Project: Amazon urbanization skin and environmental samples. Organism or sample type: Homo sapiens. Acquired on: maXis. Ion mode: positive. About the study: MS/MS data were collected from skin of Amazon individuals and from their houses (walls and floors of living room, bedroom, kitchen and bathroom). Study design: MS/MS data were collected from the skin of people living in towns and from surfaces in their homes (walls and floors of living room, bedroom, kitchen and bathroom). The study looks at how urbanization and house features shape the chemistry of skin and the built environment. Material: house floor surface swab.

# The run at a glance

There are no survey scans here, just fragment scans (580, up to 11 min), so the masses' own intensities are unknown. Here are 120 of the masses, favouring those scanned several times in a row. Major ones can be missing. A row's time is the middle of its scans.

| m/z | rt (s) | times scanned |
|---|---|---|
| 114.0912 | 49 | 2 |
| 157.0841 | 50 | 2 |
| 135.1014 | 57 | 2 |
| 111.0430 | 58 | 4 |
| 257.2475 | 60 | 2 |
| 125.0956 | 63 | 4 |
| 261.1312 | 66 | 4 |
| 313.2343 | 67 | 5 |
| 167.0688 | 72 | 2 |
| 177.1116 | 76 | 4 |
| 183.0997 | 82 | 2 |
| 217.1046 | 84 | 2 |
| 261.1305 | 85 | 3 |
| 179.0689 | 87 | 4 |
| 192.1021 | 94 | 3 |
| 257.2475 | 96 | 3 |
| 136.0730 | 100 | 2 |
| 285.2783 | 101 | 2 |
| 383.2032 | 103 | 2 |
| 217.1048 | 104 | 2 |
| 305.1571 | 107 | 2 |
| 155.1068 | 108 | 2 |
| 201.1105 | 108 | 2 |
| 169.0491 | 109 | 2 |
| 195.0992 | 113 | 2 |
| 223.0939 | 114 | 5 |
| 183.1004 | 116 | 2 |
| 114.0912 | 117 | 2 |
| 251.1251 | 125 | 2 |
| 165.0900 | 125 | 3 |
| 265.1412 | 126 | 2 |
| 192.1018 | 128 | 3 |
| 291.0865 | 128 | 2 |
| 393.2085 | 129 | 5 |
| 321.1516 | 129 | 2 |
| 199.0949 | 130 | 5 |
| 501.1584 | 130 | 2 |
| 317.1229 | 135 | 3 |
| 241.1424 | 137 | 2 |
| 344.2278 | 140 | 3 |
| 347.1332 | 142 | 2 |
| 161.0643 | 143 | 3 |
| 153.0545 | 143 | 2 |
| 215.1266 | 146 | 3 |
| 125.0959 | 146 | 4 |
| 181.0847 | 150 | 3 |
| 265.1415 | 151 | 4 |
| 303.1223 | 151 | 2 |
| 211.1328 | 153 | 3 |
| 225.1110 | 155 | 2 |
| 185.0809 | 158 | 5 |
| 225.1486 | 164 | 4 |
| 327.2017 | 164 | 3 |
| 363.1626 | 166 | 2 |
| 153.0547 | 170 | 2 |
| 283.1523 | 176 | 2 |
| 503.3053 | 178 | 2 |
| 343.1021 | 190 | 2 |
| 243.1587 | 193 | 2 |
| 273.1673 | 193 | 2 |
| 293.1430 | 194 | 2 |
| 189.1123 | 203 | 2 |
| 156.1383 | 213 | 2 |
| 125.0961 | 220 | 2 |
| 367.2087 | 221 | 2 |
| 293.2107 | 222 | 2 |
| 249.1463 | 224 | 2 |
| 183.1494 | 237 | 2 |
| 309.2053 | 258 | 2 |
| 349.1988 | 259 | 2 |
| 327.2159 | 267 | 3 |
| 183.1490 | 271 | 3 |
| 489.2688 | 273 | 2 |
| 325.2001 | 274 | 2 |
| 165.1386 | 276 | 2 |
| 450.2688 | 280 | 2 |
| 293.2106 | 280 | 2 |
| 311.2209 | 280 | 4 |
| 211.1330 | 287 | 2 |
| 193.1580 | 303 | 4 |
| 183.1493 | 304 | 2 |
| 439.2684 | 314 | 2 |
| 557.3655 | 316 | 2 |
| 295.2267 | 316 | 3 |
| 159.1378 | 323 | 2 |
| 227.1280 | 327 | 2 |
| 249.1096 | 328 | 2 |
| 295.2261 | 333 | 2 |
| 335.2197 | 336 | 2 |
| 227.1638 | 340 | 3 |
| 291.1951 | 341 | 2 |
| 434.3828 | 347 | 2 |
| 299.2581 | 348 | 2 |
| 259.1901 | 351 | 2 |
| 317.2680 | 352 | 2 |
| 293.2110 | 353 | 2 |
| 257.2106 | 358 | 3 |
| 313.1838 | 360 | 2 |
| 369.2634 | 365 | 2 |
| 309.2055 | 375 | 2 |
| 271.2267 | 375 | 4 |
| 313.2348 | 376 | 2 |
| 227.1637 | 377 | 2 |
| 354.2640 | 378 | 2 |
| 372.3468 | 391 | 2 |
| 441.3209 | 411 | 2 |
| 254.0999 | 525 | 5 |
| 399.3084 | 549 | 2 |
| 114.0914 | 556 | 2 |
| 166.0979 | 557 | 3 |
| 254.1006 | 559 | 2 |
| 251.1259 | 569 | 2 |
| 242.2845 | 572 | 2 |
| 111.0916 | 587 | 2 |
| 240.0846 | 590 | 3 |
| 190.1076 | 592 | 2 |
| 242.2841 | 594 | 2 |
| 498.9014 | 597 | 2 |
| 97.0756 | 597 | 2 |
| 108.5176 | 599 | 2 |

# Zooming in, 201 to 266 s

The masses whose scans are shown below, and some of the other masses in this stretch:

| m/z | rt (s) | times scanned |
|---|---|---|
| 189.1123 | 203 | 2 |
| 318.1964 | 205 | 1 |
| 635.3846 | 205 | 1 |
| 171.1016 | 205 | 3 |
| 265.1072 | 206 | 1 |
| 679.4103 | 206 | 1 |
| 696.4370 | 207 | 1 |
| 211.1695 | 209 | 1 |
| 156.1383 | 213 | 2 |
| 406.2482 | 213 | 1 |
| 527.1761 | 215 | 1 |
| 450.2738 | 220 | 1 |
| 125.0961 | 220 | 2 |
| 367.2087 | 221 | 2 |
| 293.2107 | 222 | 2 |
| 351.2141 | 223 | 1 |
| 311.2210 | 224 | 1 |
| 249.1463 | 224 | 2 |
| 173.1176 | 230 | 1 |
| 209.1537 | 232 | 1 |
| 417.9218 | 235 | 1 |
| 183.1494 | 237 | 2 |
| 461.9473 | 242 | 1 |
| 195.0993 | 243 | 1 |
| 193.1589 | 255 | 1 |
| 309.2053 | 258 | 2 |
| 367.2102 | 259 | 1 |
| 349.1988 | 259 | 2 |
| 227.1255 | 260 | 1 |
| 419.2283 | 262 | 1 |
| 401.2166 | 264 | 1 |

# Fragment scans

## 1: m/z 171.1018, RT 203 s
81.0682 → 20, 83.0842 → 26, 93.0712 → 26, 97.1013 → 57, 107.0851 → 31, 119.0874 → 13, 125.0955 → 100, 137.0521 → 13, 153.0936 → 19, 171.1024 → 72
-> Composition C9H15O3+; not identified further.

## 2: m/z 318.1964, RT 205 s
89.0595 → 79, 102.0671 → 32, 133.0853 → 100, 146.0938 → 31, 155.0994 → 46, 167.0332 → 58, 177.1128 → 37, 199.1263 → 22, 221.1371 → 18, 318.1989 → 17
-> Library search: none. No formula scored well. Low-mass fragments fit 89.0595 C4H9O2+. Often a marker: 89.0595 (polyethylene glycol unit); isomers are possible.

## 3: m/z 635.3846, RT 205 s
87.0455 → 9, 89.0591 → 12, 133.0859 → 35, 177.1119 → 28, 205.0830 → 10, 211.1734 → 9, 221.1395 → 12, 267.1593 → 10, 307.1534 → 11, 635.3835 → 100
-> Likely HO-PEG14-OH, OCCOCCOCCOCCOCCOCCOCCOCCOCCOCCOCCOCCOCCOCCO (C28H58O15, [M+H]+). Class: Organooxygen compounds.
Annotated peaks:
89.0591: C4H9O2+ (*CCOCCO)
133.0859: C6H13O3+ (*CCOCCOCCO)
177.1119: C8H17O4+ (*CCOCCOCCOCCO)
221.1395: C10H21O5+ (*CCOCCOCCOCCOCCO)
267.1593: C15H23O4+
307.1534: C17H23O5+
635.3835: precursor
Structure candidates for C28H58O15 [M+H]+, most likely first:
84% HO-PEG14-OH, OCCOCCOCCOCCOCCOCCOCCOCCOCCOCCOCCOCCOCCOCCO
16% none of these

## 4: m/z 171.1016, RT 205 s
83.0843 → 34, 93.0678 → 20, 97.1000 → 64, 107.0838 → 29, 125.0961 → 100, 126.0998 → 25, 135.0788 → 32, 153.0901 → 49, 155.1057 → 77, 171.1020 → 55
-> Composition C9H15O3+; not identified further.

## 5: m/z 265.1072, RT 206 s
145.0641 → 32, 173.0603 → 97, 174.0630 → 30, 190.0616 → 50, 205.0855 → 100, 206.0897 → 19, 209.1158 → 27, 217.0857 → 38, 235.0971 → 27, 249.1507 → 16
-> Composition C14H17O5+; not identified further.
Annotated peaks:
145.0641: C10H9O+
173.0603: C11H9O2+
190.0616: C11H10O3+•
205.0855: C12H13O3+
209.1158: C12H17O3+
217.0857: C13H13O3+
235.0971: C13H15O4+
Structure candidates for C14H16O5 [M+H]+, most likely first:
13% COC(=O)C=CC=Cc1cc(OC)c(O)c(OC)c1
87% none of these

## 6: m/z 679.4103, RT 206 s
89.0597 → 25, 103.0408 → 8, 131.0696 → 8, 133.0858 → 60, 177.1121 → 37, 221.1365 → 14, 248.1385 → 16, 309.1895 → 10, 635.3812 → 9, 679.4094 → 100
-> Tentatively HO-PEG15-OH, OCCOCCOCCOCCOCCOCCOCCOCCOCCOCCOCCOCCOCCOCCOCCO (C30H62O16, [M+H]+). Class: Organooxygen compounds.
Annotated peaks:
89.0597: C4H9O2+
131.0696: C6H11O3+
133.0858: C6H13O3+
177.1121: C8H17O4+
309.1895: C14H29O7+
635.3812: C28H59O15+
679.4094: precursor
Structure candidates for C30H62O16 [M+H]+, most likely first:
65% HO-PEG15-OH, OCCOCCOCCOCCOCCOCCOCCOCCOCCOCCOCCOCCOCCOCCOCCO
35% none of these

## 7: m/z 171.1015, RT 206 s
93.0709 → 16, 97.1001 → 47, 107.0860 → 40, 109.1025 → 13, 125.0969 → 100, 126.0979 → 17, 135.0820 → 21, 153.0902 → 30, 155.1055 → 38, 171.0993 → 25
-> Composition C9H15O3+; not identified further.
Annotated peaks:
93.0709: C7H9+
97.1001: C7H13+
107.0860: C8H11+
125.0969: C8H13O+
153.0902: C9H13O2+

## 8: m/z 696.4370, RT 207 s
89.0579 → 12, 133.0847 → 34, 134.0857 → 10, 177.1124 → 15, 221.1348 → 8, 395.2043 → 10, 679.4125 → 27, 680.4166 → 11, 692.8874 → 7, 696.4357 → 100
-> Elutes with scan 6, and the two masses fit one molecule, C30H62O16, as [M+H]+ there and [M+NH4]+ here. That would make the ion C30H66NO16+.

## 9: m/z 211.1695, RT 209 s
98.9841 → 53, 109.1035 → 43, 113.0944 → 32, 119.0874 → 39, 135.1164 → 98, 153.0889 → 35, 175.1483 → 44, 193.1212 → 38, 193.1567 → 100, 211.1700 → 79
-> Composition C13H23O2+; not identified further.

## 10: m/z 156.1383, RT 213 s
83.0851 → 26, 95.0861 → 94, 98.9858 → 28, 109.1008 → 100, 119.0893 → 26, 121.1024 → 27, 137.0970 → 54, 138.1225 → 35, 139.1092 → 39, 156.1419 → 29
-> Composition C9H18NO+; not identified further.

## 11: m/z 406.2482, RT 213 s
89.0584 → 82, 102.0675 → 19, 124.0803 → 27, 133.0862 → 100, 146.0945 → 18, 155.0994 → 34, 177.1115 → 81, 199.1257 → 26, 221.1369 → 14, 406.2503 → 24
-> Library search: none. No formula scored well.

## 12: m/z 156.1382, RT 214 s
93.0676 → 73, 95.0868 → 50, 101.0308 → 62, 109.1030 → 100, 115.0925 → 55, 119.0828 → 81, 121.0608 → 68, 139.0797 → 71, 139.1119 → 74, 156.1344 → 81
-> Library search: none. No formula scored well. Mass differences fit NH3 to 139.1119.

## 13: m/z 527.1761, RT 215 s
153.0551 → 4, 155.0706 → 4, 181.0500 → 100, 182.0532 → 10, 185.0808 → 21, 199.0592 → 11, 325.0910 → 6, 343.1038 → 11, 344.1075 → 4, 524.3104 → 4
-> [M+H]+ of C24H30O13; a weak lead is COc1cc(C(=O)OCC2OC(Oc3cc(OC)c(OC)c(OC)c3)C(O)C(O)C2O)cc(OC)c1O or something close to it. Class: Tannins.
Annotated peaks:
153.0551: C8H9O3+
155.0706: C8H11O3+
181.0500: C9H9O4+
185.0808: C9H13O4+
199.0592: C9H11O5+
325.0910: C15H17O8+
343.1038: C15H19O9+
Structure candidates for C24H30O13 [M+H]+, most likely first:
12% COc1cc(C(=O)OCC2OC(Oc3cc(OC)c(OC)c(OC)c3)C(O)C(O)C2O)cc(OC)c1O
4% COc1cc(OC)c(OC2OC(COC(=O)c3cc(OC)c(O)c(OC)c3)C(O)C(O)C2O)c(OC)c1 (in silico)
84% none of these

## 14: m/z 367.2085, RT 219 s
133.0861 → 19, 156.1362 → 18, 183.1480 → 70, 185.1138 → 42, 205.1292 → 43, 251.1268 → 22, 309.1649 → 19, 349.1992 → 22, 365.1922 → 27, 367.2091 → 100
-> Best ion formula, uncertain: C16H27N6O4+.
Annotated peaks:
185.1138: C6H13N6O+
205.1292: C7H17N4O3+
309.1649: C13H21N6O3+
349.1992: C16H25N6O3+
367.2091: precursor
Structure candidates for C16H26N6O4 [M+H]+, most likely first:
24% CC1CN(c2nc(N)c([N+](=O)[O-])c(N3CC(C)OC(C)C3)n2)CC(C)O1
76% none of these

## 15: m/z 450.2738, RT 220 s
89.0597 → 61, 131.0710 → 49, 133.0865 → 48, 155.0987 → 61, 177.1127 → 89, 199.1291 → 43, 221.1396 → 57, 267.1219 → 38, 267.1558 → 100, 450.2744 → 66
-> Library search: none. No formula scored well. Low-mass fragments fit 133.0865 C6H13O3+, 131.0710 C6H11O3+, 89.0597 C4H9O2+. Often a marker: 133.0865 (polyethylene glycol unit), 89.0597 (polyethylene glycol unit); isomers are possible.

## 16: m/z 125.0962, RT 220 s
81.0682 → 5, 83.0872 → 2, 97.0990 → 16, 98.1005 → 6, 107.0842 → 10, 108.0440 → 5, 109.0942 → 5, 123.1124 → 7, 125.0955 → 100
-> Composition C8H13O+; not identified further. This scan alone may not settle the call.

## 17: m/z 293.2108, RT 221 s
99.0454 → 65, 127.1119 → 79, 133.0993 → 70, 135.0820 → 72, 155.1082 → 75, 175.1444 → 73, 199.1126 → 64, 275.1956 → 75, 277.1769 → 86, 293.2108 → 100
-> Composition C18H29O3+; not identified further. This scan alone may not settle the call. Much of the strong signal is not assigned to this ion.

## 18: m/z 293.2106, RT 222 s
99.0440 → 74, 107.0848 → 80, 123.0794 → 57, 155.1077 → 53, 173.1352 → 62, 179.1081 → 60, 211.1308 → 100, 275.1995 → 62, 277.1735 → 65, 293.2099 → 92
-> Composition C18H29O3+; not identified further.

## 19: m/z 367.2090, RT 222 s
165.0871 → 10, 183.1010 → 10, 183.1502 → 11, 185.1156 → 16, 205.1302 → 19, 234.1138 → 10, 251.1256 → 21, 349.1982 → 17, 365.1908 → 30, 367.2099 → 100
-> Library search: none. Tentative formulas, best first: C15H31N2O8+, score 0.23. Mass differences fit H2O to 349.1982.

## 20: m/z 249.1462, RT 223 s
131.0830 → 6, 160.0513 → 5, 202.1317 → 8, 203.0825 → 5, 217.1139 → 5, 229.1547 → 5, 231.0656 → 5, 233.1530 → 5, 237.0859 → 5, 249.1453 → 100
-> Best ion formula, uncertain: C13H22NaO3+.

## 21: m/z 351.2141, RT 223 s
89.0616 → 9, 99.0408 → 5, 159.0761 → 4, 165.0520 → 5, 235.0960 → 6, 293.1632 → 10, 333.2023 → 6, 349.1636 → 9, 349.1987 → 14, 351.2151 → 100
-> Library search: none. No formula scored well. Mass differences fit H2O to 333.2023. Low-mass fragments fit 159.0761 C6H11N2O3+.

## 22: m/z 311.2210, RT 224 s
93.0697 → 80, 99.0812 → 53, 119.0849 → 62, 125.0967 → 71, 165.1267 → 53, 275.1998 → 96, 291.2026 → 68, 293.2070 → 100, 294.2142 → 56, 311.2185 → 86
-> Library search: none. No formula scored well. Mass differences fit 2 H2O to 275.1998. Low-mass fragments fit 125.0967 C8H13O+, 119.0849 C9H11+, 99.0812 C6H11O+, 93.0697 C7H9+.

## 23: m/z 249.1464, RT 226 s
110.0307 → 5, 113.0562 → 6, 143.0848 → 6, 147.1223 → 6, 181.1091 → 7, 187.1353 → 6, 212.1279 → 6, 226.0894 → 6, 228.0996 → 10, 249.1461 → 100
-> Composition C13H22NaO3+; not identified further. Another ion of the same compound would help confirm this.

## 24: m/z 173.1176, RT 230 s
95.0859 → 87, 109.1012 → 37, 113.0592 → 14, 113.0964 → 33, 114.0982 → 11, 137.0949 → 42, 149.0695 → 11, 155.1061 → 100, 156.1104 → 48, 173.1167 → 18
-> Likely formula C9H16O3 ([M+H]+, ion C9H17O3+). This scan alone may not settle the call.
Annotated peaks:
95.0859: C7H11+
109.1012: C8H13+
113.0592: C6H9O2+
113.0964: C7H13O+
155.1061: C9H15O2+
173.1167: precursor

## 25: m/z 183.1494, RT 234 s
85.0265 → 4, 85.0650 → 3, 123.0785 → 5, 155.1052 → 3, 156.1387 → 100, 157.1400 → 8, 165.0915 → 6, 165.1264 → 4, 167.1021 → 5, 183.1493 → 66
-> Likely formula C10H18N2O ([M+H]+, ion C10H19N2O+). This scan alone may not settle the call.
Annotated peaks:
156.1387: C9H18NO+
183.1493: precursor

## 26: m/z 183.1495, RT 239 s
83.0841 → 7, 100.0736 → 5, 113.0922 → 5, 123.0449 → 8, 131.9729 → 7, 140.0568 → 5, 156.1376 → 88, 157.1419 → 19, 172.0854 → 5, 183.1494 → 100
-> Likely formula C10H18N2O ([M+H]+, ion C10H19N2O+).
Annotated peaks:
156.1376: C9H18NO+
183.1494: precursor

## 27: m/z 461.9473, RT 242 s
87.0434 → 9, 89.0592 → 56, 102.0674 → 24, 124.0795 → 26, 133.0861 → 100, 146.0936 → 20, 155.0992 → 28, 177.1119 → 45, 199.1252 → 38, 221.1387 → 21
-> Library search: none. No formula scored well. Low-mass fragments fit 89.0592 C4H9O2+, 87.0434 C4H7O2+. Often a marker: 89.0592 (polyethylene glycol unit); isomers are possible.

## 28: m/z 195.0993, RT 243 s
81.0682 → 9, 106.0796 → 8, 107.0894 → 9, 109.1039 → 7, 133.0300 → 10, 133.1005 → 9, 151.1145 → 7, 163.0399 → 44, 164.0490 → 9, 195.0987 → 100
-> Composition C9H16NaO3+; not identified further. Another ion of the same compound would help confirm this.

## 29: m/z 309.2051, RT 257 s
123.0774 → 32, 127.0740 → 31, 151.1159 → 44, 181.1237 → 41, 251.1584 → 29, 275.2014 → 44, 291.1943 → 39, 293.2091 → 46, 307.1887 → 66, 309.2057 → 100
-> Best ion formula, uncertain: C18H29O4+.

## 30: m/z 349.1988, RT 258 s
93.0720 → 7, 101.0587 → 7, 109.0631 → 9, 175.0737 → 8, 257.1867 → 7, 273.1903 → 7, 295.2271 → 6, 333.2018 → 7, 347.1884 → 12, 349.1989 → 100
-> Best ion formula, uncertain: C18H30NaO5+. Another ion of the same compound would help confirm this.

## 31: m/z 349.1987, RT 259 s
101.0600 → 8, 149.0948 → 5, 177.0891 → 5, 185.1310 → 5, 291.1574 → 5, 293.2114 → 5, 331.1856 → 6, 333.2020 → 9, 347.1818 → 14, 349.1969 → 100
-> Best ion formula, uncertain: C18H30NaO5+. Another ion of the same compound would help confirm this.

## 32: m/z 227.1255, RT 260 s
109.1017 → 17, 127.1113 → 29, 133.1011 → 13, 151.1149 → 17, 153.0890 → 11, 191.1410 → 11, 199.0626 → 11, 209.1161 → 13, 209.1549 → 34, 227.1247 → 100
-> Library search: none. No formula scored well.

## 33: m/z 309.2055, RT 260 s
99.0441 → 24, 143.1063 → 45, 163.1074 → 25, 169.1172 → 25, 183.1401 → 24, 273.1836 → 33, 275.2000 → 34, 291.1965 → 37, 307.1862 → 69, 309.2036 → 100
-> Best ion formula, uncertain: C18H29O4+. Much of the strong signal is not assigned to this ion.

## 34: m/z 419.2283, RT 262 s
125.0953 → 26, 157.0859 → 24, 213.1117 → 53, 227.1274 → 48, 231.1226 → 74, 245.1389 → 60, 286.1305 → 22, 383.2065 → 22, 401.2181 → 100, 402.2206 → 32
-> Best ion formula, uncertain: C20H35O9+.
Annotated peaks:
125.0953: C8H13O+
157.0859: C8H13O3+
213.1117: C11H17O4+
227.1274: C12H19O4+
231.1226: C11H19O5+
245.1389: C12H21O5+
383.2065: C20H31O7+
401.2181: C20H33O8+

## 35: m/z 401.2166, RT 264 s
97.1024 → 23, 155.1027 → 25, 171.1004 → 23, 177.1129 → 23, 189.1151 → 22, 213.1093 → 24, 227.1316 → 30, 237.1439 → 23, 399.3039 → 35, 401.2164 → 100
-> Best ion formula, uncertain: C20H33O8+. Another ion of the same compound would help confirm this. Much of the strong signal is not assigned to this ion.

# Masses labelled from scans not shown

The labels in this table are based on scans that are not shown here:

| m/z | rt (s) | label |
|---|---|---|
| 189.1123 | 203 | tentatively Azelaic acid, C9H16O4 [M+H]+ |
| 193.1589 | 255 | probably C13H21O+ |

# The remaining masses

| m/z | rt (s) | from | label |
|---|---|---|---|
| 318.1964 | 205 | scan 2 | unassigned |
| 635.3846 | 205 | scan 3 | likely HO-PEG14-OH, C28H58O15 [M+H]+, usually a lab contaminant |
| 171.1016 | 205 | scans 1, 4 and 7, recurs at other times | probably C9H15O3+ (perhaps background, or a peak's tail) |
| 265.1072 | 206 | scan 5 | C14H17O5+ |
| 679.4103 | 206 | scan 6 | tentatively HO-PEG15-OH, C30H62O16 [M+H]+, usually a lab contaminant |
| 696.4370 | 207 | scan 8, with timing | probably [M+NH4]+ of the molecule that gives 679.4103 (tentatively HO-PEG15-OH), usually a lab contaminant |
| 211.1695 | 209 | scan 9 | probably C13H23O2+ |
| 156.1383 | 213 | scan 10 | probably C9H18NO+ |
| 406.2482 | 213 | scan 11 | unassigned |
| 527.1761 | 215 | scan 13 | tentatively COc1cc(C(=O)OCC2OC(Oc3cc(OC)c(OC)c(OC)c3)C(O)C(O)C2O)cc(OC)c1O or an isomer, C24H30O13 [M+H]+ |
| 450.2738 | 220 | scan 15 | unassigned |
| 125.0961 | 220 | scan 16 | probably C8H13O+ |
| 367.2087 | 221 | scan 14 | tentatively C16H27N6O4+ |
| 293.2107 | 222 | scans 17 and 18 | probably C18H29O3+ (the spectrum may be mixed) |
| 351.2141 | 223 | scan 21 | unassigned |
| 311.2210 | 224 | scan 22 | unassigned |
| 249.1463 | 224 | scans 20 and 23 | tentatively C13H22NaO3+ |
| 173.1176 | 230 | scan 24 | probably C9H16O3 [M+H]+ |
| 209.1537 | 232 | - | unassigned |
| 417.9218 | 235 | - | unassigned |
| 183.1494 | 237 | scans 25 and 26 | probably C10H18N2O [M+H]+ |
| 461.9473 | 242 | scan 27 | unassigned |
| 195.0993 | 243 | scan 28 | probably C9H16NaO3+ |
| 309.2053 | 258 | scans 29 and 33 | tentatively C18H29O4+ |
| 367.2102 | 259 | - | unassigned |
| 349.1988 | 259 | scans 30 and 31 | tentatively C18H30NaO5+ |
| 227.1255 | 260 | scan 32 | unassigned |
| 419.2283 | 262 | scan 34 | tentatively C20H35O9+ |
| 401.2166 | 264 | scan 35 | tentatively C20H33O8+ (the spectrum may be mixed) |

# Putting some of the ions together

- At 206 s, 2 masses probably come from one molecule, tentatively HO-PEG15-OH (C30H62O16), usually a lab contaminant: 679.4103 [M+H]+ and 696.4370 [M+NH4]+.